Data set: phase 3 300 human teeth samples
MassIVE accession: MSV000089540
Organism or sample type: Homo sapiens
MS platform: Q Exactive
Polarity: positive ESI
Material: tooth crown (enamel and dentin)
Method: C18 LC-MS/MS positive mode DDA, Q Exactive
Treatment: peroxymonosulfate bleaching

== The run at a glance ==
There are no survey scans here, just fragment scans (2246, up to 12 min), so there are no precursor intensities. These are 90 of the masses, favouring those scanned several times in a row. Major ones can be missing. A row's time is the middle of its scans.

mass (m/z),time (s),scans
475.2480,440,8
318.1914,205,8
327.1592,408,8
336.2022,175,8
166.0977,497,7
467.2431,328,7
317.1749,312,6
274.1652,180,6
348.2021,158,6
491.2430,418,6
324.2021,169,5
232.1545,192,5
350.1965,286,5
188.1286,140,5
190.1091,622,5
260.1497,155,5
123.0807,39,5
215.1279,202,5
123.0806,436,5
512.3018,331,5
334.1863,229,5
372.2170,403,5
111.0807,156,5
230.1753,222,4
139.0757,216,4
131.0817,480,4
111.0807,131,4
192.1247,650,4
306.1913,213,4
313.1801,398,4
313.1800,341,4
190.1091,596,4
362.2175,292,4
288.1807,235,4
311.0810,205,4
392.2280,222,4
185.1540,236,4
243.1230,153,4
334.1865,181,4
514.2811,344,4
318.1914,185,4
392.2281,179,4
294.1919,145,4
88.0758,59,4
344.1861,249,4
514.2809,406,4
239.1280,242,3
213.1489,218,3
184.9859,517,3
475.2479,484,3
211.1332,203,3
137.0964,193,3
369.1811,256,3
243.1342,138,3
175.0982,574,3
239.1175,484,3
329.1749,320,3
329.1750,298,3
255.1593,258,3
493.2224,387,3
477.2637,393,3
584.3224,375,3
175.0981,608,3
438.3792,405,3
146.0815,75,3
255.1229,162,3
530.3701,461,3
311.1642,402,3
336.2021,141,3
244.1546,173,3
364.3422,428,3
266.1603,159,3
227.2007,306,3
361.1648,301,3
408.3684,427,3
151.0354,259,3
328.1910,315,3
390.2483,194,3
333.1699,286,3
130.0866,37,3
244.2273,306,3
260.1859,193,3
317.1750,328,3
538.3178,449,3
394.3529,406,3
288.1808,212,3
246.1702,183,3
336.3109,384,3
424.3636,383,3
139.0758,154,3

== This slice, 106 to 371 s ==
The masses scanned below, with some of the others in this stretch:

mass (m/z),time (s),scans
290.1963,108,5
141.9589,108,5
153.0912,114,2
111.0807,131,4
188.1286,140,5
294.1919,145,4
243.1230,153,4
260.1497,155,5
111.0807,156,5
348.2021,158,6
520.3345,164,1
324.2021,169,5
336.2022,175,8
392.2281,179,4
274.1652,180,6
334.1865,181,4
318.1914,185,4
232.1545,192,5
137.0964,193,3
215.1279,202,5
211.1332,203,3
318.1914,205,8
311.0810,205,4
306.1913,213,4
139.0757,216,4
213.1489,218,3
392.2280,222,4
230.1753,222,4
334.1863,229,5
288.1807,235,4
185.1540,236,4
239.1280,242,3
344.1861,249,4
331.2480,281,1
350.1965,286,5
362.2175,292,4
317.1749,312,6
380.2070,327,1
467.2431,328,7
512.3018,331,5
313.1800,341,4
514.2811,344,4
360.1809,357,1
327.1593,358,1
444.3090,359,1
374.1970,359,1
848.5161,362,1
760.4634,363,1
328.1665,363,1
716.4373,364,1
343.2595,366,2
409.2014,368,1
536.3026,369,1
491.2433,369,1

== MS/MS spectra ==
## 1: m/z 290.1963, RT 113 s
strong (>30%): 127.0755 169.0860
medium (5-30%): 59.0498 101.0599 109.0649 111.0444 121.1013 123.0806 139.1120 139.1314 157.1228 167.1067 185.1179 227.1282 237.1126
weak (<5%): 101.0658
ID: Tentative composition C14H28NO5+. (p = 0.55).
Fragment ions: 227.1282 = C12H19O4+ | 185.1179 = C10H17O3+ (C4H11NO2 lost) | 157.1228 = C9H17O2+ (C5H11NO3 lost) | 139.1120 = C9H15O+ (C5H13NO4 lost) | 127.0755 = C7H11O2+ (C7H17NO3 lost) | 121.1013 = C9H13+ | 111.0444 = C6H7O2+ | 109.0649 = C7H9O+ | 101.0599 = C5H9O2+ (C9H19NO3 lost) | 59.0498 = C3H7O+

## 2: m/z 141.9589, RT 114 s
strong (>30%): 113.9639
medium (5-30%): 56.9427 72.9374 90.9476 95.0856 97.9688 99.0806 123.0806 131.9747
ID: Reads as iron adduct ion (FeC3H4NO2+). (p = 0.97)

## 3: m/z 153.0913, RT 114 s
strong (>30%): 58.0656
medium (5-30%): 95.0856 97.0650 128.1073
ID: The ion is C9H13O2+. Some main peaks are unassigned, so the spectrum may be mixed.

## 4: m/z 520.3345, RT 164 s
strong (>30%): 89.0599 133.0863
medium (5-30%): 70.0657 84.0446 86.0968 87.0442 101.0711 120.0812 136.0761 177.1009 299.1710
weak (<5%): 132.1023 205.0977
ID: The ion is C22H50NO12+. (p = 0.98). Class: Organooxygen compounds.
Fragment ions: 299.1710 = C12H27O8+ | 133.0863 = C6H13O3+ | 89.0599 = C4H9O2+ | 87.0442 = C4H7O2+

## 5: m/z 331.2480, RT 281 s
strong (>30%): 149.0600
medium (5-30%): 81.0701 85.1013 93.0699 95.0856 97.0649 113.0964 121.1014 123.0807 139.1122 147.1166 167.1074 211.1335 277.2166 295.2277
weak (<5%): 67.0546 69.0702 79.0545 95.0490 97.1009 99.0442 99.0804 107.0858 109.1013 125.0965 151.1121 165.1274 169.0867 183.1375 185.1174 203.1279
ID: Ion C18H35O5+, likely [M+H]+ of C18H34O5; structure open. (p = 0.96). Class: Fatty Acyls.
Fragment ions: 295.2277 = C18H31O3+ (2 H2O lost) | 277.2166 = C18H29O2+ (3 H2O lost) | 169.0867 = C9H13O3+ | 167.1074 = C10H15O2+ | 165.1274 = C11H17O+ | 149.0600 = C9H9O2+ | 147.1166 = C11H15+ | 139.1122 = C9H15O+ (C9H20O4 lost) | 121.1014 = C9H13+ | 113.0964 = C7H13O+ | 109.1013 = C8H13+ | 107.0858 = C8H11+ | 97.0649 = C6H9O+ | 95.0856 = C7H11+ | 93.0699 = C7H9+ | 85.1013 = C6H13+ | 81.0701 = C6H9+ | 79.0545 = C6H7+ | 69.0702 = C5H9+

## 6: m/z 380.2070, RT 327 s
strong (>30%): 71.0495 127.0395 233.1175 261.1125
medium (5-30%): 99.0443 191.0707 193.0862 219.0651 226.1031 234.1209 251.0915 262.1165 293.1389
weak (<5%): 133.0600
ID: Tentative composition C20H30NO6+. (p = 0.89).
Fragment ions: 293.1389 = C16H21O5+ (C4H9NO lost) | 261.1125 = C15H17O4+ (C5H13NO2 lost) | 251.0915 = C13H15O5+ (C7H15NO lost) | 233.1175 = C14H17O3+ (C6H13NO3 lost) | 219.0651 = C12H11O4+ (C8H19NO2 lost) | 193.0862 = C11H13O3+ (C9H17NO3 lost) | 191.0707 = C11H11O3+ (C9H19NO3 lost) | 127.0395 = C6H7O3+ | 99.0443 = C5H7O2+ | 71.0495 = C4H7O+

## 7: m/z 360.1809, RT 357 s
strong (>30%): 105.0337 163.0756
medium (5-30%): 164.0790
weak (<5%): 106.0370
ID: [M+NH4]+ of C20H22O5; best candidate, uncertain: Di(propylene glycol) dibenzoate, CC(COCC(C)OC(=O)c1ccccc1)OC(=O)c1ccccc1. (p = 0.63). Class: Benzene and substituted derivatives.
Ranked candidates for C20H22O5 [M+NH4]+: 63% Di(propylene glycol) dibenzoate, CC(COCC(C)OC(=O)c1ccccc1)OC(=O)c1ccccc1 | 14% 2-(2-benzoyloxypropoxy)propyl benzoate, CC(COC(=O)c1ccccc1)OCC(C)OC(=O)c1ccccc1 | 6% 2-(1-benzoyloxypropan-2-yloxy)propyl benzoate, CC(COC(=O)c1ccccc1)OC(C)COC(=O)c1ccccc1 | 4% 3-(3-benzoyloxypropoxy)propyl benzoate, O=C(OCCCOCCCOC(=O)c1ccccc1)c1ccccc1 | 13% other
Fragment ions: 163.0756 = C10H11O2+ (C10H15NO3 lost) | 105.0337 = C7H5O+

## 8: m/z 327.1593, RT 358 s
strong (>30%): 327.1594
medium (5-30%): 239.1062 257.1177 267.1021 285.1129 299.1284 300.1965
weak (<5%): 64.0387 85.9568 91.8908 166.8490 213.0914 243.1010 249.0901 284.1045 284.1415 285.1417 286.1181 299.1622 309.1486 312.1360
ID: Ion C20H23O4+, likely [M+H]+ of C20H22O4; structure open. (p = 0.86).
Ranked candidates for C20H22O4 [M+H]+: 11% Uncinatone, CC1=C(C)C2=CC(=O)c3c(O)c4c(c(O)c3C2(C)CC1)OC(C)C4 | 6% CC(C)c1ccc2c(c1O)C(=O)CC1C3=C(CCC21C)COC3=O | 4% 5,5-Diisopropyl-2,2'-dimethylbiphenyl-3,3',4,4'-tetrone, CC1=C(C2=C(C)C(=O)C(=O)C(C(C)C)=C2)C=C(C(C)C)C(=O)C1=O | 3% CC(C)c1cc2c(c(O)c1O)C=C1C=CC(=O)C(C)(C)C1CC2=O | 76% other
Fragment ions: 327.1594 = C20H23O4+ (precursor) | 312.1360 = C19H20O4+• | 309.1486 = C20H21O3+ (H2O lost) | 299.1284 = C18H19O4+ (C2H4 lost) | 285.1129 = C17H17O4+ (C3H6 lost) | 284.1415 = C18H20O3+• | 284.1045 = C17H16O4+• | 267.1021 = C17H15O3+ (C3H8O lost) | 257.1177 = C16H17O3+ (C4H6O lost) | 239.1062 = C16H15O2+ (C4H8O2 lost) | 213.0914 = C14H13O2+ (C6H10O2 lost)

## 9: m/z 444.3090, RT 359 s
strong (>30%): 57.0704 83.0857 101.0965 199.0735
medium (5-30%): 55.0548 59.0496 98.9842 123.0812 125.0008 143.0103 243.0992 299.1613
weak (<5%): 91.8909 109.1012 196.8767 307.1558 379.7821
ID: Ion C20H47NO7P+, likely [M+NH4]+ of C20H43O7P; structure open. (p = 0.85).
Fragment ions: 243.0992 = C8H20O6P+ | 199.0735 = C6H16O5P+ | 143.0103 = C2H8O5P+ | 125.0008 = C2H6O4P+ | 109.1012 = C8H13+ | 101.0965 = C6H13O+ | 98.9842 = H4O4P+ | 83.0857 = C6H11+ | 59.0496 = C3H7O+ | 57.0704 = C4H9+ | 55.0548 = C4H7+

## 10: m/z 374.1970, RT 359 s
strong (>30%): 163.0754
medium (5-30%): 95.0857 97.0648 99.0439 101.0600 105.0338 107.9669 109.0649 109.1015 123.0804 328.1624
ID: The ion is C21H28NO5+. A better scan would help confirm this. (p = 0.91).
Fragment ions: 163.0754 = C10H11O2+ | 109.1015 = C8H13+ | 109.0649 = C7H9O+ | 105.0338 = C7H5O+ | 101.0600 = C5H9O2+ | 99.0439 = C5H7O2+ | 97.0648 = C6H9O+ | 95.0857 = C7H11+

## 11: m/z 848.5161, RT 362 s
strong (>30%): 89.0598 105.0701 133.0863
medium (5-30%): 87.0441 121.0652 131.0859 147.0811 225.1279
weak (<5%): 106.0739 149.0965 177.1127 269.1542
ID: Ion C46H74NO13+, likely [M+NH4]+ of C46H70O13; structure open. (p = 0.72).
Ranked candidates for C46H70O13 [M+NH4]+: 11% CC(OCCOCCOCCOCCOCCOCCOCCOCCOCCOCCOCCOCCOc1ccc(C(C)c2ccccc2)cc1)c1ccccc1 (in silico) | 89% other
Fragment ions: 225.1279 = C16H17O+ | 147.0811 = C10H11O+ | 131.0859 = C10H11+ | 121.0652 = C8H9O+ | 105.0701 = C8H9+ | 87.0441 = C4H7O2+

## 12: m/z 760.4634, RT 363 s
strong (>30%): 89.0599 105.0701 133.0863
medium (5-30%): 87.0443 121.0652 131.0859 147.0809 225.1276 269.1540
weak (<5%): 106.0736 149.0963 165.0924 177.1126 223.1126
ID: By mass alone: 133.0863 C6H13O3+, 131.0859 C10H11+, 121.0652 C8H9O+, 105.0701 C8H9+, 89.0599 C4H9O2+, 87.0443 C4H7O2+. No formula scored well. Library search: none.

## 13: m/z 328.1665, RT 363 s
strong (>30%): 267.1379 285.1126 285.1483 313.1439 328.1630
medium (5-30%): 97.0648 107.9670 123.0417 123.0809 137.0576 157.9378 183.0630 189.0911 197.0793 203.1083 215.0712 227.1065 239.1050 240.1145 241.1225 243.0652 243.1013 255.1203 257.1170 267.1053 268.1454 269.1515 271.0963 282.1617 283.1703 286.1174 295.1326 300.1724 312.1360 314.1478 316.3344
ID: Losses from the precursor: CO to 300.1724, CH2O2 to 282.1617, C2H4O2 to 268.1454. By mass alone: 97.0648 C6H9O+. No formula scored well. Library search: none.

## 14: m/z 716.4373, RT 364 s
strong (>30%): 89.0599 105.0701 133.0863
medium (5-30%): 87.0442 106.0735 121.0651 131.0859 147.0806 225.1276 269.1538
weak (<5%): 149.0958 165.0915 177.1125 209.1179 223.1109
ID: Tentative composition C40H62NO10+. (p = 0.57).
Fragment ions: 269.1538 = C18H21O2+ | 225.1276 = C16H17O+ | 165.0915 = C10H13O2+ | 149.0958 = C10H13O+ | 147.0806 = C10H11O+ | 131.0859 = C10H11+ | 121.0651 = C8H9O+ | 105.0701 = C8H9+ | 87.0442 = C4H7O2+

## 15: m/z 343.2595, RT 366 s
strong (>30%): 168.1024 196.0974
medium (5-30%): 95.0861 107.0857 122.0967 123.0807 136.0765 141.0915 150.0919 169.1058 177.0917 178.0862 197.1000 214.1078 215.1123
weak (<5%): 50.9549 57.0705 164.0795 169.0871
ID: Ion C18H35N2O4+, likely [M+NH4]+ of C18H31NO4; structure open. (p = 0.96).
Fragment ions: 214.1078 = C10H16NO4+ (C8H19N lost) | 178.0862 = C10H12NO2+ | 177.0917 = C11H13O2+ | 168.1024 = C9H14NO2+ (C9H21NO2 lost) | 150.0919 = C9H12NO+ | 141.0915 = C8H13O2+ | 136.0765 = C8H10NO+ | 122.0967 = C8H12N+ | 107.0857 = C8H11+ | 95.0861 = C7H11+

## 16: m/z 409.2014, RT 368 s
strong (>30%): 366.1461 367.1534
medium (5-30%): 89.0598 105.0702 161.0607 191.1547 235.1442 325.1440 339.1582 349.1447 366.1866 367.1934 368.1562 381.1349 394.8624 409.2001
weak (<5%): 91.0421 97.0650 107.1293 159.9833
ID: Tentative composition C25H29O5+.

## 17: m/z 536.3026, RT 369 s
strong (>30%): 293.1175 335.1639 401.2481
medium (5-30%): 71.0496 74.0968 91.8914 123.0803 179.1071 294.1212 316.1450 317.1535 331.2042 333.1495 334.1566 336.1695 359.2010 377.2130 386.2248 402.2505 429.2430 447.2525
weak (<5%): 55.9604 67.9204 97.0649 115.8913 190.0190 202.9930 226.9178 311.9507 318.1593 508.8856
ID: By mass alone: 74.0968 C4H12N+, 71.0496 C4H7O+. No formula scored well. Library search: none.

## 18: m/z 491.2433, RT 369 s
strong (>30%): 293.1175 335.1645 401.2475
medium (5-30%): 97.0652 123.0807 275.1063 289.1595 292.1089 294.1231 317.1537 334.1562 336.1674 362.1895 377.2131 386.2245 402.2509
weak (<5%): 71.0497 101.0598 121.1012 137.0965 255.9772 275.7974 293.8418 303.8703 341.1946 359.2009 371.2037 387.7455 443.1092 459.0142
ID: Tentative composition C30H35O6+. (p = 0.64).
Fragment ions: 401.2475 = C28H33O2+ (C2H2O4 lost) | 386.2245 = C27H30O2+• | 359.2009 = C25H27O2+ (C5H8O4 lost) | 335.1645 = C22H23O3+ (C8H12O3 lost) | 334.1562 = C22H22O3+• | 317.1537 = C22H21O2+ (C8H14O4 lost) | 293.1175 = C19H17O3+ (C11H18O3 lost) | 289.1595 = C21H21O+ | 275.1063 = C19H15O2+ | 137.0965 = C9H13O+ | 101.0598 = C5H9O2+ | 97.0652 = C6H9O+ | 71.0497 = C4H7O+

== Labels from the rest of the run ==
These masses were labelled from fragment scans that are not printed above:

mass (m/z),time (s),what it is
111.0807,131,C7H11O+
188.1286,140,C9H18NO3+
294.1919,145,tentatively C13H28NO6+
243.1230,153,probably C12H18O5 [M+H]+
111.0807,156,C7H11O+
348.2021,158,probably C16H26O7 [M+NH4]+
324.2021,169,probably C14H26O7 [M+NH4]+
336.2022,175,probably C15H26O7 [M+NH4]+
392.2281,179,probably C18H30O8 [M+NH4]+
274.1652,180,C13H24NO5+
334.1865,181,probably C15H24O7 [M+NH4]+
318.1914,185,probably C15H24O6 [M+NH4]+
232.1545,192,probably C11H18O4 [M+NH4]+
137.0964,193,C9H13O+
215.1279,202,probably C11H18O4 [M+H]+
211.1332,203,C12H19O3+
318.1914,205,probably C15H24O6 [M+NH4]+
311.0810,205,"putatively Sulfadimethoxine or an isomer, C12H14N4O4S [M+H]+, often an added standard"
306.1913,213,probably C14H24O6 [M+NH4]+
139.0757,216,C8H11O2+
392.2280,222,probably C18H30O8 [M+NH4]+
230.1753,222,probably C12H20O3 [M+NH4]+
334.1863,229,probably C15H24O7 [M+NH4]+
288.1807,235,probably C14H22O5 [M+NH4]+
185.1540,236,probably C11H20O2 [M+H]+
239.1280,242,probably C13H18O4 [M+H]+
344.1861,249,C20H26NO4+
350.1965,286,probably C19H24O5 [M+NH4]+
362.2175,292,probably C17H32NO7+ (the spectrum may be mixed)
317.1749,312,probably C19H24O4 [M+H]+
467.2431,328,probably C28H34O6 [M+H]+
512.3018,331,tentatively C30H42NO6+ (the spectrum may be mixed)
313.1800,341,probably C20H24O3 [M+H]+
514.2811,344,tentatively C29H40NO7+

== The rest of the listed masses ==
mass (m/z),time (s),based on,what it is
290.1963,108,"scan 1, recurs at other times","tentatively C14H28NO5+ (perhaps background, or a peak's tail)"
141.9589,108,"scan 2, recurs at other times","probably an iron adduct ion (perhaps background, or a peak's tail)"
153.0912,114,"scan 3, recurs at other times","probably C9H13O2+ (the spectrum may be mixed) (perhaps background, or a peak's tail)"
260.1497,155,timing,probably [M+NH4]+ of the molecule that gives 243.1230 (C12H18O5)
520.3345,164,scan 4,C22H50NO12+
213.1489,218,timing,probably [M+H]+ of the molecule that gives 230.1753 (C12H20O3)
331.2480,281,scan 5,probably C18H34O5 [M+H]+
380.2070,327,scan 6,tentatively C20H30NO6+
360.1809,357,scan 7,"tentatively Di(propylene glycol) dibenzoate, C20H22O5 [M+NH4]+, usually a lab contaminant"
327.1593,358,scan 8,probably C20H22O4 [M+H]+
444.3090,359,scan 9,probably C20H43O7P [M+NH4]+
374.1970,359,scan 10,probably C21H28NO5+
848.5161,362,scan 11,probably C46H70O13 [M+NH4]+
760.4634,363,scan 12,unknown
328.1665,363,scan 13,unknown
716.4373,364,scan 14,tentatively C40H62NO10+
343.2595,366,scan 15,probably C18H31NO4 [M+NH4]+
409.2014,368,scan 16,tentatively C25H29O5+
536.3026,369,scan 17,unknown
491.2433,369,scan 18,tentatively C30H35O6+

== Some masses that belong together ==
- At 153 s, 2 masses probably come from one molecule, C12H18O5: 243.1230 [M+H]+ and 260.1497 [M+NH4]+.
- At 222 s, 2 masses probably come from one molecule, C12H20O3: 230.1753 [M+NH4]+ and 213.1489 [M+H]+.